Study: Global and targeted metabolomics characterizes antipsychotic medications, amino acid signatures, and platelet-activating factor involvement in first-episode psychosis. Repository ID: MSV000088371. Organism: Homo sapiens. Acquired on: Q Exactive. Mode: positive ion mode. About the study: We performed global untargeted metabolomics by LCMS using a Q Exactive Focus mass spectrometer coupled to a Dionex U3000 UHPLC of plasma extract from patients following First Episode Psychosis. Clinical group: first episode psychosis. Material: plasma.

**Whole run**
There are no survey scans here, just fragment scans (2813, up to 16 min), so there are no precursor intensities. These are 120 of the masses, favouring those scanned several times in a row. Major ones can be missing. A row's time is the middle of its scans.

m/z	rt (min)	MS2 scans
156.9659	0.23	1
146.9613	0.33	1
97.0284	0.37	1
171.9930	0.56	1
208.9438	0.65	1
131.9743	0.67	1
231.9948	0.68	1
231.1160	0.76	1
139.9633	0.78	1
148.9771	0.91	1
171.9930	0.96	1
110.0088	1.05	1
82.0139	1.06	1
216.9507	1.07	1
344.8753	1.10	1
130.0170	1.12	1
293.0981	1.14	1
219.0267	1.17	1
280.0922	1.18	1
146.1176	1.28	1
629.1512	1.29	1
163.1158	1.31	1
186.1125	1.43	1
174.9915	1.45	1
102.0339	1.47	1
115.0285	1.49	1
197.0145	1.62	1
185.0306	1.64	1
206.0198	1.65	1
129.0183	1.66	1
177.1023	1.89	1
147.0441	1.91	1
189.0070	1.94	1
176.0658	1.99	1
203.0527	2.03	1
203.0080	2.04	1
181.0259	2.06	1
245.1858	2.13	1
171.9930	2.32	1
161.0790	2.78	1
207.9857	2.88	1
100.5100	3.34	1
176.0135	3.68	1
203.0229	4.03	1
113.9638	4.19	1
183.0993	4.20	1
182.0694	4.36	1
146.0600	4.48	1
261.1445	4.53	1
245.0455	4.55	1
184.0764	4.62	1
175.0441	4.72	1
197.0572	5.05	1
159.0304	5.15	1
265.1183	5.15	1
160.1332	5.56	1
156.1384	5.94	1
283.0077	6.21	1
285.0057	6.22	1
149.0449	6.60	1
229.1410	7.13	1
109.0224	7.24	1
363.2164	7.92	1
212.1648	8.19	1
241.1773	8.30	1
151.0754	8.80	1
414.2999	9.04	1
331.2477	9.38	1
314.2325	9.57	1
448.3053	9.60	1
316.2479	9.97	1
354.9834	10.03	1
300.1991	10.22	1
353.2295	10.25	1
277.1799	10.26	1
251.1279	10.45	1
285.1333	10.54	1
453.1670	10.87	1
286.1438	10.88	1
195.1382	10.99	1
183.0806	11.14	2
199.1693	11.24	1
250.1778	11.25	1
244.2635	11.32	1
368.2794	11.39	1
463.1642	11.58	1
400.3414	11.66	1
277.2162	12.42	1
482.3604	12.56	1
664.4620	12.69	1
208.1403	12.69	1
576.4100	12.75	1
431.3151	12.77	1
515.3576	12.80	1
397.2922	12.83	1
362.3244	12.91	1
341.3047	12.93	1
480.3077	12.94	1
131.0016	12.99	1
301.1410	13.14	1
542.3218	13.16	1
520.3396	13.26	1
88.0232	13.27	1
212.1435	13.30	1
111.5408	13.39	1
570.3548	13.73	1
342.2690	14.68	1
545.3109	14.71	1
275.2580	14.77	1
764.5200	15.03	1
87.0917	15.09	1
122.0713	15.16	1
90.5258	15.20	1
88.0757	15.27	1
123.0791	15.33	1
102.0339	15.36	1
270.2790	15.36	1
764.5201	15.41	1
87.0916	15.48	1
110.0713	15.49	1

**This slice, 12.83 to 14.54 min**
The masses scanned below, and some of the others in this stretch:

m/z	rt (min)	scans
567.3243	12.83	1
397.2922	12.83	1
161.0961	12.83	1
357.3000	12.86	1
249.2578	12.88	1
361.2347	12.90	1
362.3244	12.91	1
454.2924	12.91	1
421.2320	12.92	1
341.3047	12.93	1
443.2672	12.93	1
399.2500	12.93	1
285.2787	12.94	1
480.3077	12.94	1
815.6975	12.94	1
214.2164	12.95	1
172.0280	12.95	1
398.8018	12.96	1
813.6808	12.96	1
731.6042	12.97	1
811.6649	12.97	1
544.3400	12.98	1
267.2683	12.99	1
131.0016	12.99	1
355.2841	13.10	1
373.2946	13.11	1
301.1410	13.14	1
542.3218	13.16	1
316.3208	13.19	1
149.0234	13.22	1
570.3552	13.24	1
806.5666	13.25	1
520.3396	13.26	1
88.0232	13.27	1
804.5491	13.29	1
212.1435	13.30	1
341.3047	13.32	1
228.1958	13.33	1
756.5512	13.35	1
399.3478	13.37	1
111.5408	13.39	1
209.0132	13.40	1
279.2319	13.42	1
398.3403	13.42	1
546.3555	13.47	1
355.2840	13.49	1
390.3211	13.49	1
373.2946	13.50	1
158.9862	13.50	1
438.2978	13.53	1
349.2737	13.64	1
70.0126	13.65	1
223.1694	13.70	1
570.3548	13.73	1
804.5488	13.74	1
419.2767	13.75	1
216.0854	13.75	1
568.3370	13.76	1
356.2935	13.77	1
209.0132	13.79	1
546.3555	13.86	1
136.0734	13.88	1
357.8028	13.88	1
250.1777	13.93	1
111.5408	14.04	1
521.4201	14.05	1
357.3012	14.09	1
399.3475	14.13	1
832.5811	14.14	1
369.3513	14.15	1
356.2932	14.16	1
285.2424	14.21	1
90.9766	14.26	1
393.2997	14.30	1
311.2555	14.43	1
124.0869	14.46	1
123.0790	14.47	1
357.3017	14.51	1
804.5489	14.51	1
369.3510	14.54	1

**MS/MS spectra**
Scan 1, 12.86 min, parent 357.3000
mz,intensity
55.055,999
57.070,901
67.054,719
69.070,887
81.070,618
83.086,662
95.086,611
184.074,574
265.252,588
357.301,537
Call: MG 18:1, C21H40O4, [M+H]+ (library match). Double-bond position and branching are not determined.
Peak assignments:
  357.301 = precursor
  265.252 = C18H33O+ loss of C3H8O3
  95.086 = C7H11+
  83.086 = C6H11+
  81.070 = C6H9+
  69.070 = C5H9+
  67.054 = C5H7+
  57.070 = C4H9+
  55.055 = C4H7+

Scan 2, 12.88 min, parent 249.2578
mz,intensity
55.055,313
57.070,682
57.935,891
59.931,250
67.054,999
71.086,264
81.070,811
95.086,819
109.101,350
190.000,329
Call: The ion is C18H33+. Estimated probability 1.00.
Peak assignments:
  109.101 = C8H13+
  95.086 = C7H11+
  81.070 = C6H9+
  71.086 = C5H11+
  67.054 = C5H7+
  57.070 = C4H9+
  55.055 = C4H7+

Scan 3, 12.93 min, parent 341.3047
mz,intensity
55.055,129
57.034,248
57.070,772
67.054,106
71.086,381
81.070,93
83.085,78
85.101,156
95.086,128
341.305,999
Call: The ion is C21H41O3+. Estimated probability 1.00. Class: Glycerolipids.
Peak assignments:
  341.305 = precursor
  95.086 = C7H11+
  85.101 = C6H13+
  83.085 = C6H11+
  81.070 = C6H9+
  71.086 = C5H11+
  67.054 = C5H7+
  57.070 = C4H9+
  57.034 = C3H5O+
  55.055 = C4H7+

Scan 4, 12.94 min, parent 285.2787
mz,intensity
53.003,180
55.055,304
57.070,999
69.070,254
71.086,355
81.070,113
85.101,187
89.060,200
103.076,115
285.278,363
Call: [M+H]+ of C18H36O2; a weak lead is stearic acid, CCCCCCCCCCCCCCCCCC(=O)O or something close to it. Estimated probability 0.51. Class: Fatty Acyls.
Peak assignments:
  285.278 = precursor
  103.076 = C5H11O2+
  85.101 = C6H13+
  81.070 = C6H9+
  71.086 = C5H11+
  69.070 = C5H9+
  57.070 = C4H9+
  55.055 = C4H7+

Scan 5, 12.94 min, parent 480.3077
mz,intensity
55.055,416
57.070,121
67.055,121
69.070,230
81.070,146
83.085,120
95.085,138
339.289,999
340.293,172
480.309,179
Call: Lipid: LPE 18:1 (C23H46NO7P, [M+H]+).
Peak assignments:
  480.309 = precursor
  339.289 = C21H39O3+
  95.085 = C7H11+
  83.085 = C6H11+
  81.070 = C6H9+
  69.070 = C5H9+
  67.055 = C5H7+
  57.070 = C4H9+
  55.055 = C4H7+

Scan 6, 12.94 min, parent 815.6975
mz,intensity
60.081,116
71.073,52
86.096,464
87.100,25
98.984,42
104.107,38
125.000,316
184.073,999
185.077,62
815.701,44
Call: Fragments are those of a sphingomyelin. Mass fits SM 42:1;O2, C47H95N2O6P, as [M+H]+.
Peak assignments:
  815.701 = precursor
  184.073 = C5H15NO4P+
  125.000 = C2H6O4P+
  98.984 = H4O4P+
  86.096 = C5H12N+
  60.081 = C3H10N+

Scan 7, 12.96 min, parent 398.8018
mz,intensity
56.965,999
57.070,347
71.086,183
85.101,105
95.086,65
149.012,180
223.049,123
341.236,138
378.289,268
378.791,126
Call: By mass alone: 95.086 C7H11+, 85.101 C6H13+, 71.086 C5H11+, 57.070 C4H9+.

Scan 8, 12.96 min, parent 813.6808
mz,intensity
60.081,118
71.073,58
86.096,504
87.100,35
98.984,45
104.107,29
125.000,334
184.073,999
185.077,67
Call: Lipid: SM 42:2;O2 (C47H93N2O6P, [M+H]+).
Peak assignments:
  184.073 = C5H15NO4P+
  125.000 = C2H6O4P+
  98.984 = H4O4P+
  86.096 = C5H12N+
  60.081 = C3H10N+

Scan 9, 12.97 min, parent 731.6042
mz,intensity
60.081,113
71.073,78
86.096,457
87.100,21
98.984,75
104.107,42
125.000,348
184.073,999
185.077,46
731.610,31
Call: SM 36:1;O2, C41H83N2O6P, [M+H]+; sphingomyelin by its class-specific fragments.
Peak assignments:
  731.610 = precursor
  184.073 = C5H15NO4P+
  125.000 = C2H6O4P+
  104.107 = C5H14NO+
  98.984 = H4O4P+
  86.096 = C5H12N+
  60.081 = C3H10N+

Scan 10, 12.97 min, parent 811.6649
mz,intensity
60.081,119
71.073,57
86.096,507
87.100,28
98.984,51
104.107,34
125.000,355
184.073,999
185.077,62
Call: Fragments are those of a sphingomyelin. Mass fits SM 42:3;O2, C47H91N2O6P, as [M+H]+.
Peak assignments:
  184.073 = C5H15NO4P+
  125.000 = C2H6O4P+
  98.984 = H4O4P+
  86.096 = C5H12N+
  60.081 = C3H10N+

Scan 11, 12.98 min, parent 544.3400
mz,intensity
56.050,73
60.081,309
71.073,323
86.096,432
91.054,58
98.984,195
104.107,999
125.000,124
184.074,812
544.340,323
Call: lysophosphatidylcholine; LPC 20:4; C28H50NO7P; [M+H]+.
Peak assignments:
  544.340 = precursor
  184.074 = C5H15NO4P+
  125.000 = C2H6O4P+
  104.107 = C5H14NO+
  98.984 = H4O4P+
  91.054 = C7H7+
  86.096 = C5H12N+
  60.081 = C3H10N+
  56.050 = C3H6N+

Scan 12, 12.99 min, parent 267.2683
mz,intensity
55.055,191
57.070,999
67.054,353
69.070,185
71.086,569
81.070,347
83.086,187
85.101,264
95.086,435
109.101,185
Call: Comes out with scan 4, and together they fit one molecule, C18H36O2, as [M+H]+ there and [M+H-H2O]+ here. That would make the ion C18H35O+.
Peak assignments:
  109.101 = C8H13+
  95.086 = C7H11+
  85.101 = C6H13+
  83.086 = C6H11+
  81.070 = C6H9+
  71.086 = C5H11+
  69.070 = C5H9+
  67.054 = C5H7+
  57.070 = C4H9+
  55.055 = C4H7+

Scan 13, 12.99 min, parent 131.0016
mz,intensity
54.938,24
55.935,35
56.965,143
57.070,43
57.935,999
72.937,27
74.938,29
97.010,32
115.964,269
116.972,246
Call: Likely inorganic or metal-containing ion. Estimated probability 0.80.

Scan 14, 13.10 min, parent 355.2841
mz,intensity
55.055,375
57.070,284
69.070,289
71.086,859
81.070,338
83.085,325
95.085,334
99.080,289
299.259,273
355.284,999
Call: The ion is C21H39O4+. Estimated probability 0.98.
Peak assignments:
  355.284 = precursor
  299.259 = C18H35O3+ loss of C3H4O
  99.080 = C6H11O+
  95.085 = C7H11+
  83.085 = C6H11+
  81.070 = C6H9+
  71.086 = C5H11+
  69.070 = C5H9+
  57.070 = C4H9+
  55.055 = C4H7+

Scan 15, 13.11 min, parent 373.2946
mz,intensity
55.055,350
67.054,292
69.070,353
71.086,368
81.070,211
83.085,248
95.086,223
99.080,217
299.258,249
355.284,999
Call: Tentatively the lipid MG 18:1;O (C21H40O5, [M+H]+). Estimated probability 0.92.
Peak assignments:
  355.284 = C21H39O4+ loss of H2O
  299.258 = C18H35O3+ loss of C3H6O2
  99.080 = C6H11O+
  95.086 = C7H11+
  83.085 = C6H11+
  81.070 = C6H9+
  71.086 = C5H11+
  69.070 = C5H9+
  67.054 = C5H7+
  55.055 = C4H7+

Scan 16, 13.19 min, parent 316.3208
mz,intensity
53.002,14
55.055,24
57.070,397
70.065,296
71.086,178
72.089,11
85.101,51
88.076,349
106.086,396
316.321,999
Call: The ion is C19H42NO2+. Estimated probability 1.00.
Peak assignments:
  316.321 = precursor
  85.101 = C6H13+
  71.086 = C5H11+
  57.070 = C4H9+
  55.055 = C4H7+

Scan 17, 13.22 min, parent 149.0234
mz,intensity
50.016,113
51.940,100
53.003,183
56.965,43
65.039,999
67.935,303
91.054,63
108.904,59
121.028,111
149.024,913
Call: The ion is C8H5O3+. Estimated probability 1.00.
Peak assignments:
  149.024 = precursor
  121.028 = C7H5O2+ loss of CO
  65.039 = C5H5+ loss of C3O3
  53.003 = C3HO+ loss of C5H4O2
  50.016 = C4H2+•

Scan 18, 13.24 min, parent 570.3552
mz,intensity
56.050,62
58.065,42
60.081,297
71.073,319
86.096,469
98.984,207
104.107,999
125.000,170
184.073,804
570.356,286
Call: Fragments are those of a lysophosphatidylcholine. Mass fits LPC 22:5, C30H52NO7P, as [M+H]+. The chain is known only by its carbons and double bonds.
Peak assignments:
  570.356 = precursor
  184.073 = C5H15NO4P+
  125.000 = C2H6O4P+
  104.107 = C5H14NO+
  98.984 = H4O4P+
  86.096 = C5H12N+
  60.081 = C3H10N+
  58.065 = C3H8N+
  56.050 = C3H6N+

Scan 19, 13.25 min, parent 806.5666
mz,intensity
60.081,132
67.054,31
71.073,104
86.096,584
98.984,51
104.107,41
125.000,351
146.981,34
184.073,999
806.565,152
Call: [M+H]+ of PC 38:6, C46H80NO8P. Estimated probability 0.99.
Peak assignments:
  806.565 = precursor
  184.073 = C5H15NO4P+
  125.000 = C2H6O4P+
  104.107 = C5H14NO+
  98.984 = H4O4P+
  86.096 = C5H12N+
  60.081 = C3H10N+

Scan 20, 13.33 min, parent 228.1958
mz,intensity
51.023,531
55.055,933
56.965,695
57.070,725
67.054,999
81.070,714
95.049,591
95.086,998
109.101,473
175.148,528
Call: The ion is C13H26NO2+. Estimated probability 0.95.
Peak assignments:
  175.148 = C13H19+ loss of 2 H2O + NH3
  109.101 = C8H13+
  95.086 = C7H11+
  95.049 = C6H7O+
  81.070 = C6H9+
  67.054 = C5H7+
  57.070 = C4H9+
  55.055 = C4H7+
  51.023 = C4H3+

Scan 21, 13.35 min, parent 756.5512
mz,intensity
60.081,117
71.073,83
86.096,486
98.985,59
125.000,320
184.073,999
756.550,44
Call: Fragments are those of a phosphatidylcholine. Mass fits PC 34:3, C42H78NO8P, as [M+H]+.
Peak assignments:
  756.550 = precursor
  184.073 = C5H15NO4P+
  125.000 = C2H6O4P+
  98.985 = H4O4P+
  86.096 = C5H12N+
  60.081 = C3H10N+

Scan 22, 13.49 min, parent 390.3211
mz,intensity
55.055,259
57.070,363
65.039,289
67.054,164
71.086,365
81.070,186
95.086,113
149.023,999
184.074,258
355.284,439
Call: The ion is C21H44NO5+. Estimated probability 0.98. Class: Glycerolipids.
Peak assignments:
  355.284 = C21H39O4+ loss of H2O + NH3
  95.086 = C7H11+
  81.070 = C6H9+
  71.086 = C5H11+
  67.054 = C5H7+
  65.039 = C5H5+
  57.070 = C4H9+
  55.055 = C4H7+

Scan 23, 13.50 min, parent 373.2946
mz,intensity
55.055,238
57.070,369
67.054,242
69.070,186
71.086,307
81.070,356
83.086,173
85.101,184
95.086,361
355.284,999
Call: Tentatively the lipid MG 18:1;O (C21H40O5, [M+H]+). Estimated probability 0.92.
Peak assignments:
  355.284 = C21H39O4+ loss of H2O
  95.086 = C7H11+
  85.101 = C6H13+
  83.086 = C6H11+
  81.070 = C6H9+
  71.086 = C5H11+
  69.070 = C5H9+
  67.054 = C5H7+
  57.070 = C4H9+
  55.055 = C4H7+

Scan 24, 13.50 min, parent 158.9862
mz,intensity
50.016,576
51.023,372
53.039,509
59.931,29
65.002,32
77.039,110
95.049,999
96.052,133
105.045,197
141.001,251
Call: By mass alone: 51.023 C4H3+.

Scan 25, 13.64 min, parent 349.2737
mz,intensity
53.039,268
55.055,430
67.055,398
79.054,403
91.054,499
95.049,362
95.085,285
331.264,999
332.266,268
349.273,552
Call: The ion is C22H37O3+. Estimated probability 1.00.
Peak assignments:
  349.273 = precursor
  331.264 = C22H35O2+ loss of H2O
  95.085 = C7H11+
  95.049 = C6H7O+
  91.054 = C7H7+
  79.054 = C6H7+
  67.055 = C5H7+
  55.055 = C4H7+
  53.039 = C4H5+

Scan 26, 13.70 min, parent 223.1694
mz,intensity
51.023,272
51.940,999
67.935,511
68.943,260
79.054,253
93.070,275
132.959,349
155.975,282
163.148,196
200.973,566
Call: Likely formula C14H22O2 ([M+H]+, ion C14H23O2+). Much of the strong signal is not assigned to this ion.

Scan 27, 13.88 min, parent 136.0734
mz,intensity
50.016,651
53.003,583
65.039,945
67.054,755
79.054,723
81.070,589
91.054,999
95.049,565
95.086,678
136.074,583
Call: The ion is C6H11NNaO+. Another ion of the same compound would help confirm this. Estimated probability 0.98.
Peak assignments:
  136.074 = precursor
  95.049 = C6H7O+
  81.070 = C6H9+ loss of H2NNaO
  79.054 = C6H7+
  67.054 = C5H7+ loss of CH4NNaO
  65.039 = C5H5+
  53.003 = C3HO+
  50.016 = C4H2+•

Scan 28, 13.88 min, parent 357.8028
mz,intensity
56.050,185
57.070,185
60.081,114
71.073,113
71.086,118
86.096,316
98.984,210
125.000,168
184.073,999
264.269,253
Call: By mass alone: 86.096 C5H12N+, 71.086 C5H11+, 60.081 C3H10N+, 57.070 C4H9+, 56.050 C3H6N+.

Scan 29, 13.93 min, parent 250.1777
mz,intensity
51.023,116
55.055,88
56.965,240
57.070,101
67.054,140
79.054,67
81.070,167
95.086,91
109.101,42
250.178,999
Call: The ion is C13H25NNaO2+. Another ion of the same compound would help confirm this. Estimated probability 0.94.
Peak assignments:
  250.178 = precursor
  109.101 = C8H13+
  95.086 = C7H11+
  81.070 = C6H9+
  79.054 = C6H7+
  67.054 = C5H7+
  57.070 = C4H9+
  55.055 = C4H7+
  51.023 = C4H3+

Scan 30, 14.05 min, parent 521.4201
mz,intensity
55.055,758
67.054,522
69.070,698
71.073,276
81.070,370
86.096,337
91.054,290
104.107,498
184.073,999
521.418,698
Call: By mass alone: 104.107 C5H14NO+, 91.054 C7H7+, 86.096 C5H12N+, 81.070 C6H9+, 69.070 C5H9+, 67.054 C5H7+, 55.055 C4H7+. Possible markers: 104.107 (choline), 91.054 (benzyl or tropylium).

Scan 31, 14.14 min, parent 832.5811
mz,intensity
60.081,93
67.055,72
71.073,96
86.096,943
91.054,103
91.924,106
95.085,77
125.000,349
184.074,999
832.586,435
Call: [M+H]+ of PC 40:7, C48H82NO8P. Estimated probability 0.91.
Peak assignments:
  832.586 = precursor
  184.074 = C5H15NO4P+
  125.000 = C2H6O4P+
  95.085 = C7H11+
  91.054 = C7H7+
  86.096 = C5H12N+
  67.055 = C5H7+
  60.081 = C3H10N+

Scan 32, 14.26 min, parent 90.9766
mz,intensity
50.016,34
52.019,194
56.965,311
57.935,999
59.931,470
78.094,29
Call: Likely salt cluster ion. Estimated probability 0.80.

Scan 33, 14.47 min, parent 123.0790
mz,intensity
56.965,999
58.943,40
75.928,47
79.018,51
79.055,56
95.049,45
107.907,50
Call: By mass alone: 79.055 C6H7+, 79.018 C5H3O+.

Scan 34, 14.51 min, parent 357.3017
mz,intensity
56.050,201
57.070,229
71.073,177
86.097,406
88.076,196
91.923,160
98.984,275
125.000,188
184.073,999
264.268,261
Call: By mass alone: 88.076 C4H10NO+, 86.097 C5H12N+, 57.070 C4H9+, 56.050 C3H6N+.

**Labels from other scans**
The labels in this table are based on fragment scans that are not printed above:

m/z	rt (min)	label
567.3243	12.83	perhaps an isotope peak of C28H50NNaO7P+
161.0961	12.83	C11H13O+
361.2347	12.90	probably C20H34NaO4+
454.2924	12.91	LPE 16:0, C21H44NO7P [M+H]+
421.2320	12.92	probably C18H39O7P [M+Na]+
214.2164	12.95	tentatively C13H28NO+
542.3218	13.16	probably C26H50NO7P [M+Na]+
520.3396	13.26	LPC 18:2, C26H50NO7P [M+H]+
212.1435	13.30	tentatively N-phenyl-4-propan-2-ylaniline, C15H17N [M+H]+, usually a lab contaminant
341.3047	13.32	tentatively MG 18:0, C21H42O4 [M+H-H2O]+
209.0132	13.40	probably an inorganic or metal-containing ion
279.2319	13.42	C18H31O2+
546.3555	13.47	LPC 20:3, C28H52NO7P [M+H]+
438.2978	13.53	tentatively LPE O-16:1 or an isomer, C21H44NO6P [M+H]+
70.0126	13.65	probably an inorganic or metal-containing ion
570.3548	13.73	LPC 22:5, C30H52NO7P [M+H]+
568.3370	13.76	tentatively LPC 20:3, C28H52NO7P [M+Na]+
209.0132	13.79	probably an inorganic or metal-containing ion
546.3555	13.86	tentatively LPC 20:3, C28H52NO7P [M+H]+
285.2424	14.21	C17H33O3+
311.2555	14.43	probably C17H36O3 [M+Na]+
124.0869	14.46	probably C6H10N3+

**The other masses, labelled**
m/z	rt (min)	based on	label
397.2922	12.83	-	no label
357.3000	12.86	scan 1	putatively MG 18:1, C21H40O4 [M+H]+
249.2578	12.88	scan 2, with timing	probably [M+H-2H2O]+ of the molecule that gives 285.2787 (tentatively stearic acid or an isomer)
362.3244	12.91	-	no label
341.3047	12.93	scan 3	C21H41O3+
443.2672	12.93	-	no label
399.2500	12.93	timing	probably [M+H]+ of the molecule that gives 421.2320 (C18H39O7P)
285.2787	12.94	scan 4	tentatively stearic acid or an isomer, C18H36O2 [M+H]+
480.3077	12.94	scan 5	LPE 18:1, C23H46NO7P [M+H]+
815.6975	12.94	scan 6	SM 42:1;O2, C47H95N2O6P [M+H]+
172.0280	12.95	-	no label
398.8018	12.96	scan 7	no label
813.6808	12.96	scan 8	SM 42:2;O2, C47H93N2O6P [M+H]+
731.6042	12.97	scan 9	SM 36:1;O2, C41H83N2O6P [M+H]+
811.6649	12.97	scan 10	SM 42:3;O2, C47H91N2O6P [M+H]+
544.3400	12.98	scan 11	LPC 20:4, C28H50NO7P [M+H]+
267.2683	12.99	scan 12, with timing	probably [M+H-H2O]+ of the molecule that gives 285.2787 (tentatively stearic acid or an isomer)
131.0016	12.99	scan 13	probably an inorganic or metal-containing ion
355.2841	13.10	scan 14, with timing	probably [M+H-H2O]+ of the molecule that gives 373.2946 (tentatively MG 18:1;O)
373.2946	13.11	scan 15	tentatively MG 18:1;O, C21H40O5 [M+H]+
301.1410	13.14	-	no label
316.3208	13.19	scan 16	C19H42NO2+
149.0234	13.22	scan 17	C8H5O3+
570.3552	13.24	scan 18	LPC 22:5, C30H52NO7P [M+H]+
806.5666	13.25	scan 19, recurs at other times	PC 38:6, C46H80NO8P [M+H]+ (perhaps background, or a peak's tail)
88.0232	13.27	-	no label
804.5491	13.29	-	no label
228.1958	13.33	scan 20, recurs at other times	C13H26NO2+ (perhaps background, or a peak's tail)
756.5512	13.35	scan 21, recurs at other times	PC 34:3, C42H78NO8P [M+H]+ (perhaps background, or a peak's tail)
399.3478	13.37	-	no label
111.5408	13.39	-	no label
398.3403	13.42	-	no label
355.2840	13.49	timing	probably [M+H-H2O]+ of the molecule that gives 373.2946 (tentatively MG 18:1;O)
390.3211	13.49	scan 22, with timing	probably [M+NH4]+ of the molecule that gives 373.2946 (tentatively MG 18:1;O)
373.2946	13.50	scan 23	tentatively MG 18:1;O, C21H40O5 [M+H]+
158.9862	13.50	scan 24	no label
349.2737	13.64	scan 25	C22H37O3+
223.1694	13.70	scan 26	probably C14H22O2 [M+H]+ (the spectrum may be mixed)
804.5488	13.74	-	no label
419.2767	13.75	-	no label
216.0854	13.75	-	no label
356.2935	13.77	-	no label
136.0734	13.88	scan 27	probably C6H11NNaO+
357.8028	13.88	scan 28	no label
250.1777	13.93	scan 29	probably C13H25NNaO2+
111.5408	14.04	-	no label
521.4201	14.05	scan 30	no label
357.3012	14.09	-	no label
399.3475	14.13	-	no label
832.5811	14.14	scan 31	PC 40:7, C48H82NO8P [M+H]+
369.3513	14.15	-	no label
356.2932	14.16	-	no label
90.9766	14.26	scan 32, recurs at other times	probably a salt cluster ion (perhaps background, or a peak's tail)
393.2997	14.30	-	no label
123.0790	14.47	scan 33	no label
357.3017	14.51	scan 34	no label
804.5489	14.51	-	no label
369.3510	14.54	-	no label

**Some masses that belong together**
- At 12.92 min, 2 masses probably come from one molecule, C18H39O7P: 421.2320 [M+Na]+ and 399.2500 [M+H]+.
- At 12.94 min, 3 masses probably come from one molecule, tentatively stearic acid or an isomer (C18H36O2): 285.2787 [M+H]+, 267.2683 [M+H-H2O]+ and 249.2578 [M+H-2H2O]+.
- At 13.11 min, 2 masses probably come from one molecule, tentatively MG 18:1;O (C21H40O5): 373.2946 [M+H]+ and 355.2841 [M+H-H2O]+.
- At 13.50 min, 3 masses probably come from one molecule, tentatively MG 18:1;O (C21H40O5): 373.2946 [M+H]+, 390.3211 [M+NH4]+ and 355.2840 [M+H-H2O]+.